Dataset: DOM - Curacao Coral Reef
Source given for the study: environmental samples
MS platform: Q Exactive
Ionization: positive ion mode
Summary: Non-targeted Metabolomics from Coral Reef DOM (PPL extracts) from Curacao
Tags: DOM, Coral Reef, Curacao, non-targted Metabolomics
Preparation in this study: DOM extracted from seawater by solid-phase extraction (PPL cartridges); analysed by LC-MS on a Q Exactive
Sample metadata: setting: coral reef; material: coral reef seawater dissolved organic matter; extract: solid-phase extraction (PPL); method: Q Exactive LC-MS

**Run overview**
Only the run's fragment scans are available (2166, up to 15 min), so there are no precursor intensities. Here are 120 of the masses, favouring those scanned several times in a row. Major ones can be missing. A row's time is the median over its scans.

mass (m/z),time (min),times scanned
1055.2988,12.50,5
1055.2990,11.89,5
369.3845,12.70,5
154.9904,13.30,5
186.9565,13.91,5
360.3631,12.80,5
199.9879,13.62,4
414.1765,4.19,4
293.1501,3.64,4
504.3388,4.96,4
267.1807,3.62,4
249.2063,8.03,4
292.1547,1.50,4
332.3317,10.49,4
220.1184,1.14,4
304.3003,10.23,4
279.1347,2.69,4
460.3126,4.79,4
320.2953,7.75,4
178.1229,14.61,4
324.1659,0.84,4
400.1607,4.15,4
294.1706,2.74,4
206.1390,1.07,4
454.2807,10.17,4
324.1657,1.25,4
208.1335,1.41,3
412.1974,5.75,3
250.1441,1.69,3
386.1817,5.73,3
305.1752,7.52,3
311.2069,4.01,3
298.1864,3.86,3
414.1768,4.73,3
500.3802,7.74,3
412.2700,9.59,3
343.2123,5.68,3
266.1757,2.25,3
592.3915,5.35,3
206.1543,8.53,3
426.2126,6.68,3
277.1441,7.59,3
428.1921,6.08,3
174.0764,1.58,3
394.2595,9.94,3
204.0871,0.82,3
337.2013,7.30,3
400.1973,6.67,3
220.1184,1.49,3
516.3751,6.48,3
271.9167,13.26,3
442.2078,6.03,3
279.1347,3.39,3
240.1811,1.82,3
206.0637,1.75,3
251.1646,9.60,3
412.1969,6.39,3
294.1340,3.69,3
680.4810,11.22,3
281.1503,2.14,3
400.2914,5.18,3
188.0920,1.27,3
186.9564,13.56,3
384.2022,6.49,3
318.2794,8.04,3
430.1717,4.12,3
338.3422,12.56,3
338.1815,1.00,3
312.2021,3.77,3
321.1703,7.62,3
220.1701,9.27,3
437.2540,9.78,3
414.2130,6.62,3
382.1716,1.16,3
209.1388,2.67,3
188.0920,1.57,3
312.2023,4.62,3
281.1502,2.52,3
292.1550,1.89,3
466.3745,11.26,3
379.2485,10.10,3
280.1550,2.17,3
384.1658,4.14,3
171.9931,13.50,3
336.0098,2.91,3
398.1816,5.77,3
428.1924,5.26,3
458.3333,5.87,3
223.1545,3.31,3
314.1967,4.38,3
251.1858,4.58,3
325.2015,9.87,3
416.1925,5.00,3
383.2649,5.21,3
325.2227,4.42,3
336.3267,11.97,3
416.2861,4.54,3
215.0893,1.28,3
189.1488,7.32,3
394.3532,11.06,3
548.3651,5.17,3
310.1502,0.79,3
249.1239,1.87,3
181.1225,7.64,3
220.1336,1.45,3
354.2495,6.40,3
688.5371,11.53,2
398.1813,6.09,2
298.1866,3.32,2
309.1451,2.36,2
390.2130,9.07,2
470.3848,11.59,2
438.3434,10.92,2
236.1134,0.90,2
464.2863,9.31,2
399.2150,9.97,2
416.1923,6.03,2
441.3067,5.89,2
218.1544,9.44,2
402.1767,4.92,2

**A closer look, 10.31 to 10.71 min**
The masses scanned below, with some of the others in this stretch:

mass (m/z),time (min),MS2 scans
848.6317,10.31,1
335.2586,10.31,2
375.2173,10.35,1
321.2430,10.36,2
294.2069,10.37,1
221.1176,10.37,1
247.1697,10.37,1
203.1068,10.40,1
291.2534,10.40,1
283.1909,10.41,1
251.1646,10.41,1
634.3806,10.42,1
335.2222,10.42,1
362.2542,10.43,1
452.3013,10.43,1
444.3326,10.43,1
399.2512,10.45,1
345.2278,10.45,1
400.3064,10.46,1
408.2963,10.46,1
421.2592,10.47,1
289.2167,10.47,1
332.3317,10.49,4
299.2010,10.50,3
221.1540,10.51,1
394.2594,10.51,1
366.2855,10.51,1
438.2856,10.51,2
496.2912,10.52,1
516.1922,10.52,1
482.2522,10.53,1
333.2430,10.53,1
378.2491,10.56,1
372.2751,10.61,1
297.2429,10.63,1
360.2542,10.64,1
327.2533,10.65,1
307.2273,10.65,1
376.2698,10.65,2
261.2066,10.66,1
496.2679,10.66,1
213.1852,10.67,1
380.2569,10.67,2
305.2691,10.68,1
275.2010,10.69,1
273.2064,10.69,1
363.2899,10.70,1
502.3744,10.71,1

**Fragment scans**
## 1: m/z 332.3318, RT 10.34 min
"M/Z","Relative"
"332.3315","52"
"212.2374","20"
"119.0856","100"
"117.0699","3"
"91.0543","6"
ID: Ion formula C23H42N+; adduct and structure open.
Peak assignments: m/z 91.0543 C7H7+ | m/z 119.0856 C9H11+ | m/z 212.2374 C14H30N+ loss of C9H12 | m/z 332.3315 C23H42N+ precursor

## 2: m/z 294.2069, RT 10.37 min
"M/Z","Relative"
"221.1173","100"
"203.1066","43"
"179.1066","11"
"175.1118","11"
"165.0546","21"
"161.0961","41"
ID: Ion formula C17H28NO3+; adduct and structure open.
Peak assignments: m/z 161.0961 C11H13O+ loss of C6H15NO2 | m/z 165.0546 C9H9O3+ loss of C8H19N | m/z 175.1118 C12H15O+ loss of C5H13NO2 | m/z 179.1066 C11H15O2+ loss of C6H13NO | m/z 221.1173 C13H17O3+ loss of C4H11N

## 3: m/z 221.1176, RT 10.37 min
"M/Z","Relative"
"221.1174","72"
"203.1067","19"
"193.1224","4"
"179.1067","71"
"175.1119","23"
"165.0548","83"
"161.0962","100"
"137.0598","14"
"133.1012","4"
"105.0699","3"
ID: Ion formula C13H17O3+; adduct and structure open.
Peak assignments: m/z 133.1012 C10H13+ loss of C3H4O3 | m/z 137.0598 C8H9O2+ loss of C5H8O | m/z 161.0962 C11H13O+ loss of C2H4O2 | m/z 165.0548 C9H9O3+ loss of C4H8 | m/z 175.1119 C12H15O+ loss of CH2O2 | m/z 179.1067 C11H15O2+ loss of C2H2O | m/z 193.1224 C12H17O2+ loss of CO | m/z 203.1067 C13H15O2+ loss of H2O | m/z 221.1174 C13H17O3+ precursor

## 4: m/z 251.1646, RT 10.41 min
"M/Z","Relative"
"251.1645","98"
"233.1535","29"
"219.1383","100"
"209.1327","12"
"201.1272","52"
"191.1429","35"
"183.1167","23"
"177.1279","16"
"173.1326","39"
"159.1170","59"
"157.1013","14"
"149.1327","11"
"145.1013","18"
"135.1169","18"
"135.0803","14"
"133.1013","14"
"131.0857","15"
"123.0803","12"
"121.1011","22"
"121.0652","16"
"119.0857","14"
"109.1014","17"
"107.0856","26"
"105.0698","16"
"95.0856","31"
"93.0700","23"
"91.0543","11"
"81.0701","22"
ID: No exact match. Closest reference: Methyl jasmonate, CCC=CCC1C(=O)CCC1CC(=O)OC ([M+H]+ 225.1485), shifted by +26.0157 (+C2H2). (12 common, 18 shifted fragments) That gives C15H22O3 ([M+H]+). The link is tentative.
Peak assignments: m/z 81.0701 C6H9+ loss of C9H14O3 | m/z 91.0543 C7H7+ loss of C8H16O3 | m/z 93.0700 C7H9+ loss of C8H14O3 | m/z 95.0856 C7H11+ loss of C8H12O3 | m/z 105.0698 C8H9+ loss of C7H14O3 | m/z 107.0856 C8H11+ loss of C7H12O3 | m/z 109.1014 C8H13+ loss of C7H10O3 | m/z 119.0857 C9H11+ loss of C6H12O3 | m/z 121.0652 C8H9O+ loss of C7H14O2 | m/z 121.1011 C9H13+ loss of C6H10O3 | m/z 123.0803 C8H11O+ loss of C7H12O2 | m/z 131.0857 C10H11+ loss of C5H12O3 | m/z 133.1013 C10H13+ loss of C5H10O3 | m/z 135.0803 C9H11O+ loss of C6H12O2 | m/z 135.1169 C10H15+ loss of C5H8O3 | m/z 145.1013 C11H13+ loss of C4H10O3 | m/z 149.1327 C11H17+ loss of C4H6O3 | m/z 157.1013 C12H13+ | m/z 159.1170 C12H15+ loss of C3H8O3 | m/z 173.1326 C13H17+ loss of C2H6O3 | m/z 177.1279 C12H17O+ loss of C3H6O2 | m/z 191.1429 C13H19O+ loss of C2H4O2 | m/z 201.1272 C14H17O+ | m/z 219.1383 C14H19O2+ loss of CH4O | m/z 233.1535 C15H21O2+ loss of H2O | m/z 251.1645 C15H23O3+ precursor

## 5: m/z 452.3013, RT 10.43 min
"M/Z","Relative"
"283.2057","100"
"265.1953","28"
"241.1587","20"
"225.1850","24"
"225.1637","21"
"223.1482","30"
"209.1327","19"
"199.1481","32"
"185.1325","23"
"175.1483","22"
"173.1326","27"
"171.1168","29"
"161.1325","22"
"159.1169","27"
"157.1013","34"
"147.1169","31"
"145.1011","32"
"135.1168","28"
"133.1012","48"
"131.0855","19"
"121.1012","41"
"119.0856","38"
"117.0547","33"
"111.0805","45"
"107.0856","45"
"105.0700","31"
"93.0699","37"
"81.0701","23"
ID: C25H42NO6+; most likely C25H38O6 as [M+NH4]+. No structure assigned.
Peak assignments: m/z 81.0701 C6H9+ | m/z 93.0699 C7H9+ | m/z 105.0700 C8H9+ | m/z 107.0856 C8H11+ | m/z 111.0805 C7H11O+ | m/z 117.0547 C5H9O3+ | m/z 119.0856 C9H11+ | m/z 121.1012 C9H13+ | m/z 131.0855 C10H11+ | m/z 133.1012 C10H13+ | m/z 135.1168 C10H15+ | m/z 145.1011 C11H13+ | m/z 147.1169 C11H15+ | m/z 157.1013 C12H13+ | m/z 159.1169 C12H15+ | m/z 161.1325 C12H17+ | m/z 171.1168 C13H15+ | m/z 173.1326 C13H17+ | m/z 175.1483 C13H19+ | m/z 185.1325 C14H17+ | m/z 199.1481 C15H19+ | m/z 209.1327 C16H17+ | m/z 223.1482 C17H19+ | m/z 225.1637 C17H21+ | m/z 225.1850 C14H25O2+ | m/z 241.1587 C17H21O+

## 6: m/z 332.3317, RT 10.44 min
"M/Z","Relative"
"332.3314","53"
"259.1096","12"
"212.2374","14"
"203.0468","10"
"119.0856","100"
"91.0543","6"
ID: Likely dodecyl-[(4-ethylphenyl)methyl]-dimethylazanium, CCCCCCCCCCCC[N+](C)(C)Cc1ccc(CC)cc1 or a close isomer (C23H42N, [M]+).
Peak assignments: m/z 91.0543 C7H7+ | m/z 119.0856 C9H11+ | m/z 212.2374 C14H30N+ loss of C9H12 | m/z 332.3314 C23H42N+ precursor

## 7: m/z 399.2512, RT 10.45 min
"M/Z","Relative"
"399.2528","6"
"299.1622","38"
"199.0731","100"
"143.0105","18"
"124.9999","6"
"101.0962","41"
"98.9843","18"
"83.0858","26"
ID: [M+H]+ of Tri(butoxyethyl)phosphate (C18H39O7P); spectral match. CCCCOCCOP(=O)(OCCOCCCC)OCCOCCCC.
Peak assignments: m/z 83.0858 C6H11+ | m/z 98.9843 H4O4P+ | m/z 101.0962 C6H13O+ | m/z 124.9999 C2H6O4P+ | m/z 143.0105 C2H8O5P+ | m/z 199.0731 C6H16O5P+ | m/z 299.1622 C12H28O6P+ loss of C6H12O | m/z 399.2528 C18H40O7P+ precursor

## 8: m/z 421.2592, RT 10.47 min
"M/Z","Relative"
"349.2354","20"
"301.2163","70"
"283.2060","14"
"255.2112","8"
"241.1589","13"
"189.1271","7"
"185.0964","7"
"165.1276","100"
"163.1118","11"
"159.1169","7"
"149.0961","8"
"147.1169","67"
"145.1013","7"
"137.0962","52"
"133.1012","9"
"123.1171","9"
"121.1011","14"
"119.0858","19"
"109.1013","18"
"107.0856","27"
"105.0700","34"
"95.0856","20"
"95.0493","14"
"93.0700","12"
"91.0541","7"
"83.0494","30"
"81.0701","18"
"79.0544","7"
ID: C24H37O6+; most likely C24H36O6 as [M+H]+. No structure assigned.
Peak assignments: m/z 79.0544 C6H7+ | m/z 81.0701 C6H9+ | m/z 83.0494 C5H7O+ | m/z 91.0541 C7H7+ | m/z 93.0700 C7H9+ | m/z 95.0493 C6H7O+ | m/z 95.0856 C7H11+ | m/z 105.0700 C8H9+ | m/z 107.0856 C8H11+ | m/z 109.1013 C8H13+ | m/z 119.0858 C9H11+ | m/z 121.1011 C9H13+ | m/z 123.1171 C9H15+ | m/z 133.1012 C10H13+ | m/z 137.0962 C9H13O+ | m/z 145.1013 C11H13+ | m/z 147.1169 C11H15+ | m/z 149.0961 C10H13O+ | m/z 159.1169 C12H15+ | m/z 163.1118 C11H15O+ | m/z 165.1276 C11H17O+ | m/z 185.0964 C13H13O+ | m/z 189.1271 C13H17O+ | m/z 241.1589 C17H21O+ loss of C7H16O5 | m/z 255.2112 C19H27+ loss of C5H10O6 | m/z 283.2060 C20H27O+ loss of C4H10O5 | m/z 301.2163 C20H29O2+ loss of C4H8O4

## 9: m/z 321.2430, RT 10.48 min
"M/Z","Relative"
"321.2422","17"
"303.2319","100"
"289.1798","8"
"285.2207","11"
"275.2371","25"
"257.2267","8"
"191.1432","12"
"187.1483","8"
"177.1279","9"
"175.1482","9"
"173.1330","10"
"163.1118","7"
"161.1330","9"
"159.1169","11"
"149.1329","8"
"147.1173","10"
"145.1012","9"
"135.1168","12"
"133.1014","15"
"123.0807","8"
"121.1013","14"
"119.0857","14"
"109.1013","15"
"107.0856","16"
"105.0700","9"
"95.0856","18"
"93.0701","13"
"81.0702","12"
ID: [M+H]+ of C20H32O3; a weak lead is 12,15-Epoxy-13,14-dimethyloctadeca-12,14,16-trienoic acid, CC=Cc1oc(CCCCCCCCCCC(=O)O)c(C)c1C or something close to it.
Peak assignments: m/z 81.0702 C6H9+ | m/z 93.0701 C7H9+ | m/z 95.0856 C7H11+ | m/z 105.0700 C8H9+ | m/z 107.0856 C8H11+ | m/z 109.1013 C8H13+ | m/z 119.0857 C9H11+ | m/z 121.1013 C9H13+ | m/z 123.0807 C8H11O+ loss of C12H22O2 | m/z 133.1014 C10H13+ loss of C10H20O3 | m/z 135.1168 C10H15+ loss of C10H18O3 | m/z 145.1012 C11H13+ loss of C9H20O3 | m/z 147.1173 C11H15+ loss of C9H18O3 | m/z 149.1329 C11H17+ loss of C9H16O3 | m/z 159.1169 C12H15+ loss of C8H18O3 | m/z 161.1330 C12H17+ loss of C8H16O3 | m/z 163.1118 C11H15O+ loss of C9H18O2 | m/z 173.1330 C13H17+ loss of C7H16O3 | m/z 175.1482 C13H19+ loss of C7H14O3 | m/z 177.1279 C12H17O+ loss of C8H16O2 | m/z 187.1483 C14H19+ loss of C6H14O3 | m/z 191.1432 C13H19O+ loss of C7H14O2 | m/z 257.2267 C19H29+ loss of CH2O2 + H2O | m/z 275.2371 C19H31O+ loss of CH2O2 | m/z 285.2207 C20H29O+ loss of 2 H2O | m/z 303.2319 C20H31O2+ loss of H2O | m/z 321.2422 C20H33O3+ precursor

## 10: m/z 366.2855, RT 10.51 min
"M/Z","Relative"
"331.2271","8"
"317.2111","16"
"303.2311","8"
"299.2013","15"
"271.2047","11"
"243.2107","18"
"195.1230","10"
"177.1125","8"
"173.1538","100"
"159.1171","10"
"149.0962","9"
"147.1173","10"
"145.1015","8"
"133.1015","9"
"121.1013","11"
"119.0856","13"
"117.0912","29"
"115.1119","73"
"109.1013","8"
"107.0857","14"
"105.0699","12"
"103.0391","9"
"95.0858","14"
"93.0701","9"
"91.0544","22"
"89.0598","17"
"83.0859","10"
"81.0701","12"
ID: C18H40NO6+; most likely C18H36O6 as [M+NH4]+. No structure assigned.
Peak assignments: m/z 81.0701 C6H9+ | m/z 83.0859 C6H11+ | m/z 89.0598 C4H9O2+ | m/z 91.0544 C7H7+ | m/z 93.0701 C7H9+ | m/z 95.0858 C7H11+ | m/z 103.0391 C4H7O3+ | m/z 105.0699 C8H9+ | m/z 107.0857 C8H11+ | m/z 109.1013 C8H13+ | m/z 115.1119 C7H15O+ | m/z 117.0912 C6H13O2+ | m/z 119.0856 C9H11+ | m/z 121.1013 C9H13+ | m/z 133.1015 C10H13+ | m/z 145.1015 C11H13+ | m/z 147.1173 C11H15+ | m/z 149.0962 C10H13O+ | m/z 159.1171 C12H15+ | m/z 173.1538 C10H21O2+ loss of C8H19NO4 | m/z 177.1125 C8H17O4+ loss of C10H23NO2 | m/z 195.1230 C8H19O5+ loss of C10H21NO

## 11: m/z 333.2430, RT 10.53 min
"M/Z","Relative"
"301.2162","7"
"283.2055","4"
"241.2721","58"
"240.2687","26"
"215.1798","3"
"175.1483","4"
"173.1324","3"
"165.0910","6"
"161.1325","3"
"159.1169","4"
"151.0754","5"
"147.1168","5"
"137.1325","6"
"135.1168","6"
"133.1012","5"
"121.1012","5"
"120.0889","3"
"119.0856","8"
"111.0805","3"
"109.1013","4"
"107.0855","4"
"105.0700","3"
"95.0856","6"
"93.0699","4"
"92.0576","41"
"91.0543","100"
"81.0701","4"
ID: Best ion formula, uncertain: C21H33O3+. A better scan would help confirm this.

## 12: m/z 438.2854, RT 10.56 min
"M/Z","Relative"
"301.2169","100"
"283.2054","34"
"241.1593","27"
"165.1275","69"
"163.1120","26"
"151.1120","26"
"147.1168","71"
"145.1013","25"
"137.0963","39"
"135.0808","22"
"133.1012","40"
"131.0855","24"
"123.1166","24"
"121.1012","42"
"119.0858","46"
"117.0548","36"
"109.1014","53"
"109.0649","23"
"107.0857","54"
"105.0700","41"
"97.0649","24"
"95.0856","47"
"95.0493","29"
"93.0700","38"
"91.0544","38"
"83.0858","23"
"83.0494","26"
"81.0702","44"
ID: Appears at about the same time as scan 8, and the two masses fit one molecule, C24H36O6, as [M+H]+ there and [M+NH4]+ here. So this ion is probably C24H40NO6+.
Peak assignments: m/z 81.0702 C6H9+ | m/z 83.0494 C5H7O+ | m/z 83.0858 C6H11+ | m/z 91.0544 C7H7+ | m/z 93.0700 C7H9+ | m/z 95.0493 C6H7O+ | m/z 95.0856 C7H11+ | m/z 97.0649 C6H9O+ | m/z 105.0700 C8H9+ | m/z 107.0857 C8H11+ | m/z 109.0649 C7H9O+ | m/z 109.1014 C8H13+ | m/z 117.0548 C5H9O3+ | m/z 119.0858 C9H11+ | m/z 121.1012 C9H13+ | m/z 123.1166 C9H15+ | m/z 131.0855 C10H11+ | m/z 133.1012 C10H13+ | m/z 135.0808 C9H11O+ | m/z 137.0963 C9H13O+ | m/z 145.1013 C11H13+ | m/z 147.1168 C11H15+ | m/z 151.1120 C10H15O+ | m/z 163.1120 C11H15O+ | m/z 165.1275 C11H17O+ | m/z 301.2169 C20H29O2+ loss of C4H11NO4

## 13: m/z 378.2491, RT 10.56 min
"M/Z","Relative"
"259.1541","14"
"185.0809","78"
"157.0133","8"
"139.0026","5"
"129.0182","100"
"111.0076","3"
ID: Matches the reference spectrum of Tributyl citrate. Formula C18H32O7, ion [M+NH4]+, structure CCCCOC(=O)CC(O)(CC(=O)OCCCC)C(=O)OCCCC.
Peak assignments: m/z 111.0076 C5H3O3+ | m/z 129.0182 C5H5O4+ | m/z 157.0133 C6H5O5+ | m/z 185.0809 C9H13O4+ | m/z 259.1541 C13H23O5+ loss of C5H13NO2

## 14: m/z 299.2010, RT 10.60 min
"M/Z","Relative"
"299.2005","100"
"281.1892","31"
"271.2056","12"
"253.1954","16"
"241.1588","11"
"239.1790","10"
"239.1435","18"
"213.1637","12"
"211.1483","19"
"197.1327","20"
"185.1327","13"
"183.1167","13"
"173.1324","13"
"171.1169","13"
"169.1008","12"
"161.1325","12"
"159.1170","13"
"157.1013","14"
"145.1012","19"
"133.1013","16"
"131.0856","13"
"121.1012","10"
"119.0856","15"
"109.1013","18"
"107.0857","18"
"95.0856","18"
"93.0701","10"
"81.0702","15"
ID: Ion formula C20H27O2+; adduct and structure open.
Peak assignments: m/z 81.0702 C6H9+ | m/z 93.0701 C7H9+ | m/z 95.0856 C7H11+ | m/z 107.0857 C8H11+ loss of C12H16O2 | m/z 109.1013 C8H13+ loss of C12H14O2 | m/z 119.0856 C9H11+ loss of C11H16O2 | m/z 121.1012 C9H13+ loss of C11H14O2 | m/z 131.0856 C10H11+ loss of C10H16O2 | m/z 133.1013 C10H13+ loss of C10H14O2 | m/z 145.1012 C11H13+ loss of C9H14O2 | m/z 157.1013 C12H13+ loss of C8H14O2 | m/z 159.1170 C12H15+ loss of C8H12O2 | m/z 161.1325 C12H17+ loss of C8H10O2 | m/z 169.1008 C13H13+ loss of C7H14O2 | m/z 171.1169 C13H15+ loss of C7H12O2 | m/z 173.1324 C13H17+ loss of C7H10O2 | m/z 183.1167 C14H15+ loss of C6H12O2 | m/z 185.1327 C14H17+ loss of C6H10O2 | m/z 197.1327 C15H17+ loss of C5H10O2 | m/z 211.1483 C16H19+ loss of C4H8O2 | m/z 213.1637 C16H21+ loss of C4H6O2 | m/z 239.1435 C17H19O+ loss of C3H8O | m/z 239.1790 C18H23+ loss of C2H4O2 | m/z 241.1588 C17H21O+ loss of C3H6O | m/z 253.1954 C19H25+ loss of CH2O2 | m/z 271.2056 C19H27O+ loss of CO | m/z 299.2005 C20H27O2+ precursor

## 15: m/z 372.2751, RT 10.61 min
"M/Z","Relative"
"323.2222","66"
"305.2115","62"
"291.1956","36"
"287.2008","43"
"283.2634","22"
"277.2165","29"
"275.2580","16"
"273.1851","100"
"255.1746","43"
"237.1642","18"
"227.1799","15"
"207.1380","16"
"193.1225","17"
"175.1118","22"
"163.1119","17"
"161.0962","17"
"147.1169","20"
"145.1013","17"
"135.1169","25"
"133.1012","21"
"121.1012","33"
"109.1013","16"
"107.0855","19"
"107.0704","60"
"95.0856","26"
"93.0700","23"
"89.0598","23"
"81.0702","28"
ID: C20H38NO5+; most likely C20H34O5 as [M+NH4]+. No structure assigned.
Peak assignments: m/z 81.0702 C6H9+ | m/z 93.0700 C7H9+ | m/z 95.0856 C7H11+ | m/z 107.0704 C4H11O3+ | m/z 107.0855 C8H11+ | m/z 109.1013 C8H13+ | m/z 121.1012 C9H13+ | m/z 133.1012 C10H13+ | m/z 135.1169 C10H15+ | m/z 145.1013 C11H13+ | m/z 147.1169 C11H15+ | m/z 161.0962 C11H13O+ | m/z 163.1119 C11H15O+ | m/z 175.1118 C12H15O+ | m/z 193.1225 C12H17O2+ | m/z 227.1799 C17H23+ | m/z 255.1746 C18H23O+ | m/z 273.1851 C18H25O2+ | m/z 275.2580 C16H35O3+ loss of C4H3NO2 | m/z 277.2165 C18H29O2+ | m/z 283.2634 C18H35O2+ loss of C2H3NO3 | m/z 287.2008 C19H27O2+ | m/z 291.1956 C18H27O3+ | m/z 305.2115 C19H29O3+ | m/z 323.2222 C19H31O4+

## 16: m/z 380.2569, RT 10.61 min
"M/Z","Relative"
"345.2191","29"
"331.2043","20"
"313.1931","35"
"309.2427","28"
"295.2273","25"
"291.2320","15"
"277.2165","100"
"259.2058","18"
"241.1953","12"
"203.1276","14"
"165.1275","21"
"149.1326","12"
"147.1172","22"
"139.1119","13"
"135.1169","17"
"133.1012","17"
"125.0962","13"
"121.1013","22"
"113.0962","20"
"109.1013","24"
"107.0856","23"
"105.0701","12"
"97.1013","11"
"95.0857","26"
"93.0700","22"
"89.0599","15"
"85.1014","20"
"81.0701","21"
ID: Mass differences fit H2O + NH3 to 345.2191. Tentative formulas, best first: C18H39NO5P+, score 0.63. If right, neutral C18H38NO5P, [M+H]+. Assuming C18H39NO5P+: assigned ions: 345.2191 C18H34O4P+, 331.2043 C17H32O4P+, 313.1931 C17H30O3P+, 277.2165 C18H29O2+, 165.1275 C11H17O+, 149.1326 C11H17+, 147.1172 C11H15+, 139.1119 C9H15O+, 135.1169 C10H15+, 133.1012 C10H13+, 125.0962 C8H13O+, 121.1013 C9H13+, 113.0962 C7H13O+, 109.1013 C8H13+, 107.0856 C8H11+, 105.0701 C8H9+, 97.1013 C7H13+, 95.0857 C7H11+, 93.0700 C7H9+, 85.1014 C6H13+, 81.0701 C6H9+.

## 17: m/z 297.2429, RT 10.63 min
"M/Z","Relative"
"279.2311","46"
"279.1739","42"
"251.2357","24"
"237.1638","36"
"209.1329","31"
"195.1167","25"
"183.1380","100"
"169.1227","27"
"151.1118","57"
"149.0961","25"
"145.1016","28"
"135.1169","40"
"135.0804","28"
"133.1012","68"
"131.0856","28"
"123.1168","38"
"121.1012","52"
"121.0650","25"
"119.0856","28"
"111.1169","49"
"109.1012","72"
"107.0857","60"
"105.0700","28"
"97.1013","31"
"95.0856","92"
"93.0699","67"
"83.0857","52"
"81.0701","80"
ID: Ion formula C18H33O3+; adduct and structure open.
Peak assignments: m/z 81.0701 C6H9+ | m/z 83.0857 C6H11+ | m/z 93.0699 C7H9+ | m/z 95.0856 C7H11+ | m/z 97.1013 C7H13+ | m/z 105.0700 C8H9+ | m/z 107.0857 C8H11+ loss of C10H22O3 | m/z 109.1012 C8H13+ loss of C10H20O3 | m/z 111.1169 C8H15+ loss of C10H18O3 | m/z 119.0856 C9H11+ | m/z 121.0650 C8H9O+ | m/z 121.1012 C9H13+ loss of C9H20O3 | m/z 123.1168 C9H15+ loss of C9H18O3 | m/z 131.0856 C10H11+ | m/z 133.1012 C10H13+ | m/z 135.0804 C9H11O+ | m/z 135.1169 C10H15+ loss of C8H18O3 | m/z 145.1016 C11H13+ | m/z 149.0961 C10H13O+ | m/z 151.1118 C10H15O+ loss of C8H18O2 | m/z 169.1227 C10H17O2+ loss of C8H16O | m/z 183.1380 C11H19O2+ loss of C7H14O

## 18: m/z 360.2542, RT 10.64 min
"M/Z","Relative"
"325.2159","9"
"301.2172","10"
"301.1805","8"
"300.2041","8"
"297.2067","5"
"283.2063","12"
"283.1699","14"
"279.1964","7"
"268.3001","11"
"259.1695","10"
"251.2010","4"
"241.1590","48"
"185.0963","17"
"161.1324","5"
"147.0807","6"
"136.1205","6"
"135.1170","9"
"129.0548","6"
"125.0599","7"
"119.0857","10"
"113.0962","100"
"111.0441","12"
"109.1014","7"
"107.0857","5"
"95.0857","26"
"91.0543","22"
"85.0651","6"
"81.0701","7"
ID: C22H34NO3+; most likely C22H30O3 as [M+NH4]+. No structure assigned.
Possible structures for C22H30O3 [M+NH4]+ (probability): CC(=O)Oc1cc2c(cc1C(C)C)CCC1C(C)(C)C(=O)CCC21C: 30% | CC(=O)Oc1ccc2c(c1C(C)C)CCC1C(C)(C)C(=O)CCC21C: 12% | CC(=O)Oc1ccc2c(c1C(C)C)CCC1C(C)(C)CCC(=O)C21C: 8% | not listed: 50%
Peak assignments: m/z 81.0701 C6H9+ | m/z 85.0651 C5H9O+ | m/z 91.0543 C7H7+ | m/z 95.0857 C7H11+ | m/z 107.0857 C8H11+ | m/z 109.1014 C8H13+ | m/z 111.0441 C6H7O2+ | m/z 113.0962 C7H13O+ | m/z 119.0857 C9H11+ | m/z 125.0599 C7H9O2+ | m/z 129.0548 C6H9O3+ | m/z 135.1170 C10H15+ | m/z 147.0807 C10H11O+ | m/z 161.1324 C12H17+ loss of C10H17NO3 | m/z 185.0963 C13H13O+ loss of C9H21NO2 | m/z 241.1590 C17H21O+ loss of C5H13NO2 | m/z 251.2010 C16H27O2+ loss of C6H7NO | m/z 259.1695 C17H23O2+ loss of C5H11NO | m/z 279.1964 C17H27O3+ loss of C5H7N | m/z 283.1699 C19H23O2+ | m/z 283.2063 C20H27O+ loss of C2H7NO2 | m/z 301.1805 C19H25O3+ loss of C3H9N | m/z 301.2172 C20H29O2+ loss of C2H5NO | m/z 325.2159 C22H29O2+ loss of H2O + NH3

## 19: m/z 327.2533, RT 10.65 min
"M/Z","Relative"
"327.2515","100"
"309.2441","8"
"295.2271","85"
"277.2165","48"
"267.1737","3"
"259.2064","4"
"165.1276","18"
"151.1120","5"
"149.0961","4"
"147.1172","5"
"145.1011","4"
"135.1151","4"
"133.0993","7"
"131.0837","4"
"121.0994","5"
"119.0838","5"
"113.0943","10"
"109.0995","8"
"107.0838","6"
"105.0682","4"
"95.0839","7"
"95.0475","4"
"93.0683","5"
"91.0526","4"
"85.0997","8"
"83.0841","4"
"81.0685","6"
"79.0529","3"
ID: Mass differences fit CH4O to 295.2271. Tentative formulas, best first: C19H35O4+, score 0.85. If right, neutral C19H34O4, [M+H]+. Assuming C19H35O4+: assigned product ions: 295.2271 C18H31O3+, 277.2165 C18H29O2+, 259.2064 C18H27O+, 165.1276 C11H17O+, 151.1120 C10H15O+, 149.0961 C10H13O+, 147.1172 C11H15+, 145.1011 C11H13+.

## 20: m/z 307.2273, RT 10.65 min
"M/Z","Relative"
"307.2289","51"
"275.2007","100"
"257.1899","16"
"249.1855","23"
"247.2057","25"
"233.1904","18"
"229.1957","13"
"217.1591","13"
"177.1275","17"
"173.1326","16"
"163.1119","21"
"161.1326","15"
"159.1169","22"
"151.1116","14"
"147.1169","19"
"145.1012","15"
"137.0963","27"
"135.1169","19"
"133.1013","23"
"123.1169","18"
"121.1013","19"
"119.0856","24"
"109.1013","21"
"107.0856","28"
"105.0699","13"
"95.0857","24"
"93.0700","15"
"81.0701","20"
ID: C19H31O3+; most likely C19H30O3 as [M+H]+. No structure assigned.
Peak assignments: m/z 81.0701 C6H9+ | m/z 93.0700 C7H9+ | m/z 95.0857 C7H11+ | m/z 105.0699 C8H9+ | m/z 107.0856 C8H11+ | m/z 109.1013 C8H13+ loss of C11H18O3 | m/z 119.0856 C9H11+ loss of C10H20O3 | m/z 121.1013 C9H13+ loss of C10H18O3 | m/z 123.1169 C9H15+ loss of C10H16O3 | m/z 133.1013 C10H13+ loss of C9H18O3 | m/z 135.1169 C10H15+ loss of C9H16O3 | m/z 137.0963 C9H13O+ loss of C10H18O2 | m/z 145.1012 C11H13+ loss of C8H18O3 | m/z 147.1169 C11H15+ loss of C8H16O3 | m/z 151.1116 C10H15O+ loss of C9H16O2 | m/z 159.1169 C12H15+ loss of C7H16O3 | m/z 161.1326 C12H17+ loss of C7H14O3 | m/z 163.1119 C11H15O+ loss of C8H16O2 | m/z 173.1326 C13H17+ loss of C6H14O3 | m/z 177.1275 C12H17O+ loss of C7H14O2 | m/z 217.1591 C15H21O+ loss of C4H10O2 | m/z 229.1957 C17H25+ loss of C2H6O3 | m/z 233.1904 C16H25O+ loss of C3H6O2 | m/z 247.2057 C17H27O+ loss of C2H4O2 | m/z 249.1855 C16H25O2+ loss of C3H6O | m/z 257.1899 C18H25O+ | m/z 275.2007 C18H27O2+ loss of CH4O | m/z 307.2289 C19H31O3+ precursor

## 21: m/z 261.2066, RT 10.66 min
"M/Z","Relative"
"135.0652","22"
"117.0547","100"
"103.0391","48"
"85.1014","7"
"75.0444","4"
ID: C14H29O4+; most likely C14H28O4 as [M+H]+. No structure assigned.
Peak assignments: m/z 85.1014 C6H13+ loss of C8H16O4 | m/z 103.0391 C4H7O3+ loss of C10H22O | m/z 117.0547 C5H9O3+ loss of C9H20O | m/z 135.0652 C5H11O4+ loss of C9H18

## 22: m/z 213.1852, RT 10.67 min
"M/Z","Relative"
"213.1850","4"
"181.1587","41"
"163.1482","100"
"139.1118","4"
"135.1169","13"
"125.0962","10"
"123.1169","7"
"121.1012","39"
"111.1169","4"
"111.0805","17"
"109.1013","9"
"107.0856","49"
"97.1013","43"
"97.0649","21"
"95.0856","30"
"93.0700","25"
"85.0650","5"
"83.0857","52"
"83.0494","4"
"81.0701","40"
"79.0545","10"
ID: Ion formula C13H25O2+; adduct and structure open.
Peak assignments: m/z 79.0545 C6H7+ | m/z 81.0701 C6H9+ loss of C7H16O2 | m/z 83.0494 C5H7O+ loss of C8H18O | m/z 83.0857 C6H11+ loss of C7H14O2 | m/z 85.0650 C5H9O+ loss of C8H16O | m/z 93.0700 C7H9+ | m/z 95.0856 C7H11+ loss of C6H14O2 | m/z 97.0649 C6H9O+ loss of C7H16O | m/z 97.1013 C7H13+ loss of C6H12O2 | m/z 107.0856 C8H11+ | m/z 109.1013 C8H13+ loss of C5H12O2 | m/z 111.0805 C7H11O+ loss of C6H14O | m/z 111.1169 C8H15+ loss of C5H10O2 | m/z 123.1169 C9H15+ loss of C4H10O2 | m/z 125.0962 C8H13O+ loss of C5H12O | m/z 135.1169 C10H15+ | m/z 139.1118 C9H15O+ loss of C4H10O | m/z 163.1482 C12H19+ | m/z 181.1587 C12H21O+ loss of CH4O | m/z 213.1850 C13H25O2+ precursor

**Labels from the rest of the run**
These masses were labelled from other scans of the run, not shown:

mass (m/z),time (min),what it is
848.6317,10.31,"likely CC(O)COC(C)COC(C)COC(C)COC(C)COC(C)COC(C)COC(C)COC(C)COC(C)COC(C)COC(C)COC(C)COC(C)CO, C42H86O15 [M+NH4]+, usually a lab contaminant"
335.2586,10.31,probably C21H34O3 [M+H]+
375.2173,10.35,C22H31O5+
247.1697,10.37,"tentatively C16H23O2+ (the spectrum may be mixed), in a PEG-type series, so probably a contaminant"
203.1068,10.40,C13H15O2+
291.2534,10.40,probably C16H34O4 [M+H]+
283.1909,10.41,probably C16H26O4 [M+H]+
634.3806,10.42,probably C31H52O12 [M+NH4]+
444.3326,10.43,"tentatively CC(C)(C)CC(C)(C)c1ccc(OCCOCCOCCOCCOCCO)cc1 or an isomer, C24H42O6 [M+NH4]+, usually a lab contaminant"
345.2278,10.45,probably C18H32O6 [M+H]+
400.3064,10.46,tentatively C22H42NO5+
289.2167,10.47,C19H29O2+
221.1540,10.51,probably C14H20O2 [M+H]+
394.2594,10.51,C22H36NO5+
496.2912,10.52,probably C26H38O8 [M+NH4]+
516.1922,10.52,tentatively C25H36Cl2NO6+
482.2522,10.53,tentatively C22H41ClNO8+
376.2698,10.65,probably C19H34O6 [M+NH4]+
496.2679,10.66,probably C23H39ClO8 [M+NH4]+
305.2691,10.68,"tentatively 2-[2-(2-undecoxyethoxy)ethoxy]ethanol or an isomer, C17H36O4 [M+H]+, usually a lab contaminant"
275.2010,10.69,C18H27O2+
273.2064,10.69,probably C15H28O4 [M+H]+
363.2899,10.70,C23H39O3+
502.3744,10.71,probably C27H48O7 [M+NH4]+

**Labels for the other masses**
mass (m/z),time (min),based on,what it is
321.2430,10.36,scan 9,"tentatively 12,15-Epoxy-13,14-dimethyloctadeca-12,14,16-trienoic acid or an isomer, C20H32O3 [M+H]+"
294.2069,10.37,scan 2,C17H28NO3+
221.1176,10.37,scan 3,C13H17O3+
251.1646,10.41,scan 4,probably C15H22O3 [M+H]+
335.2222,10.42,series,"likely an ethoxylated polymer, in a series with steps of C2H4O"
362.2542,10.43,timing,probably [M+NH4]+ of the molecule that gives 345.2278 (C18H32O6)
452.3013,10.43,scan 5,probably C25H38O6 [M+NH4]+
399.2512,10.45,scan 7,"putatively Tri(butoxyethyl)phosphate, C18H39O7P [M+H]+, usually a lab contaminant"
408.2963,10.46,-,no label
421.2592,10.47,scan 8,probably C24H36O6 [M+H]+
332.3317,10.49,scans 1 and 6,"likely dodecyl-[(4-ethylphenyl)methyl]-dimethylazanium or an isomer, C23H42N [M]+, usually a lab contaminant"
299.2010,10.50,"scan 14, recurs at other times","C20H27O2+ (perhaps background, or a peak's tail)"
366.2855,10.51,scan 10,probably C18H36O6 [M+NH4]+
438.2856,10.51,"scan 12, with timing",probably [M+NH4]+ of the molecule that gives 421.2592 (C24H36O6)
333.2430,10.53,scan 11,tentatively C21H33O3+
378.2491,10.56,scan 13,"putatively Tributyl citrate, C18H32O7 [M+NH4]+, usually a lab contaminant"
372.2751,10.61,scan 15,probably C20H34O5 [M+NH4]+
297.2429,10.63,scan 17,C18H33O3+
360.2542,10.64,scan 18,probably C22H30O3 [M+NH4]+
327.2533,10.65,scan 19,no label
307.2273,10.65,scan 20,probably C19H30O3 [M+H]+
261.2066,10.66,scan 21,probably C14H28O4 [M+H]+
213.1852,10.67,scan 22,C13H25O2+
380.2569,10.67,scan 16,no label

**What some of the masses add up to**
- At 10.45 min, 2 masses probably come from one molecule, C18H32O6: 345.2278 [M+H]+ and 362.2542 [M+NH4]+.
- At 10.47 min, 2 masses probably come from one molecule, C24H36O6: 421.2592 [M+H]+ and 438.2856 [M+NH4]+.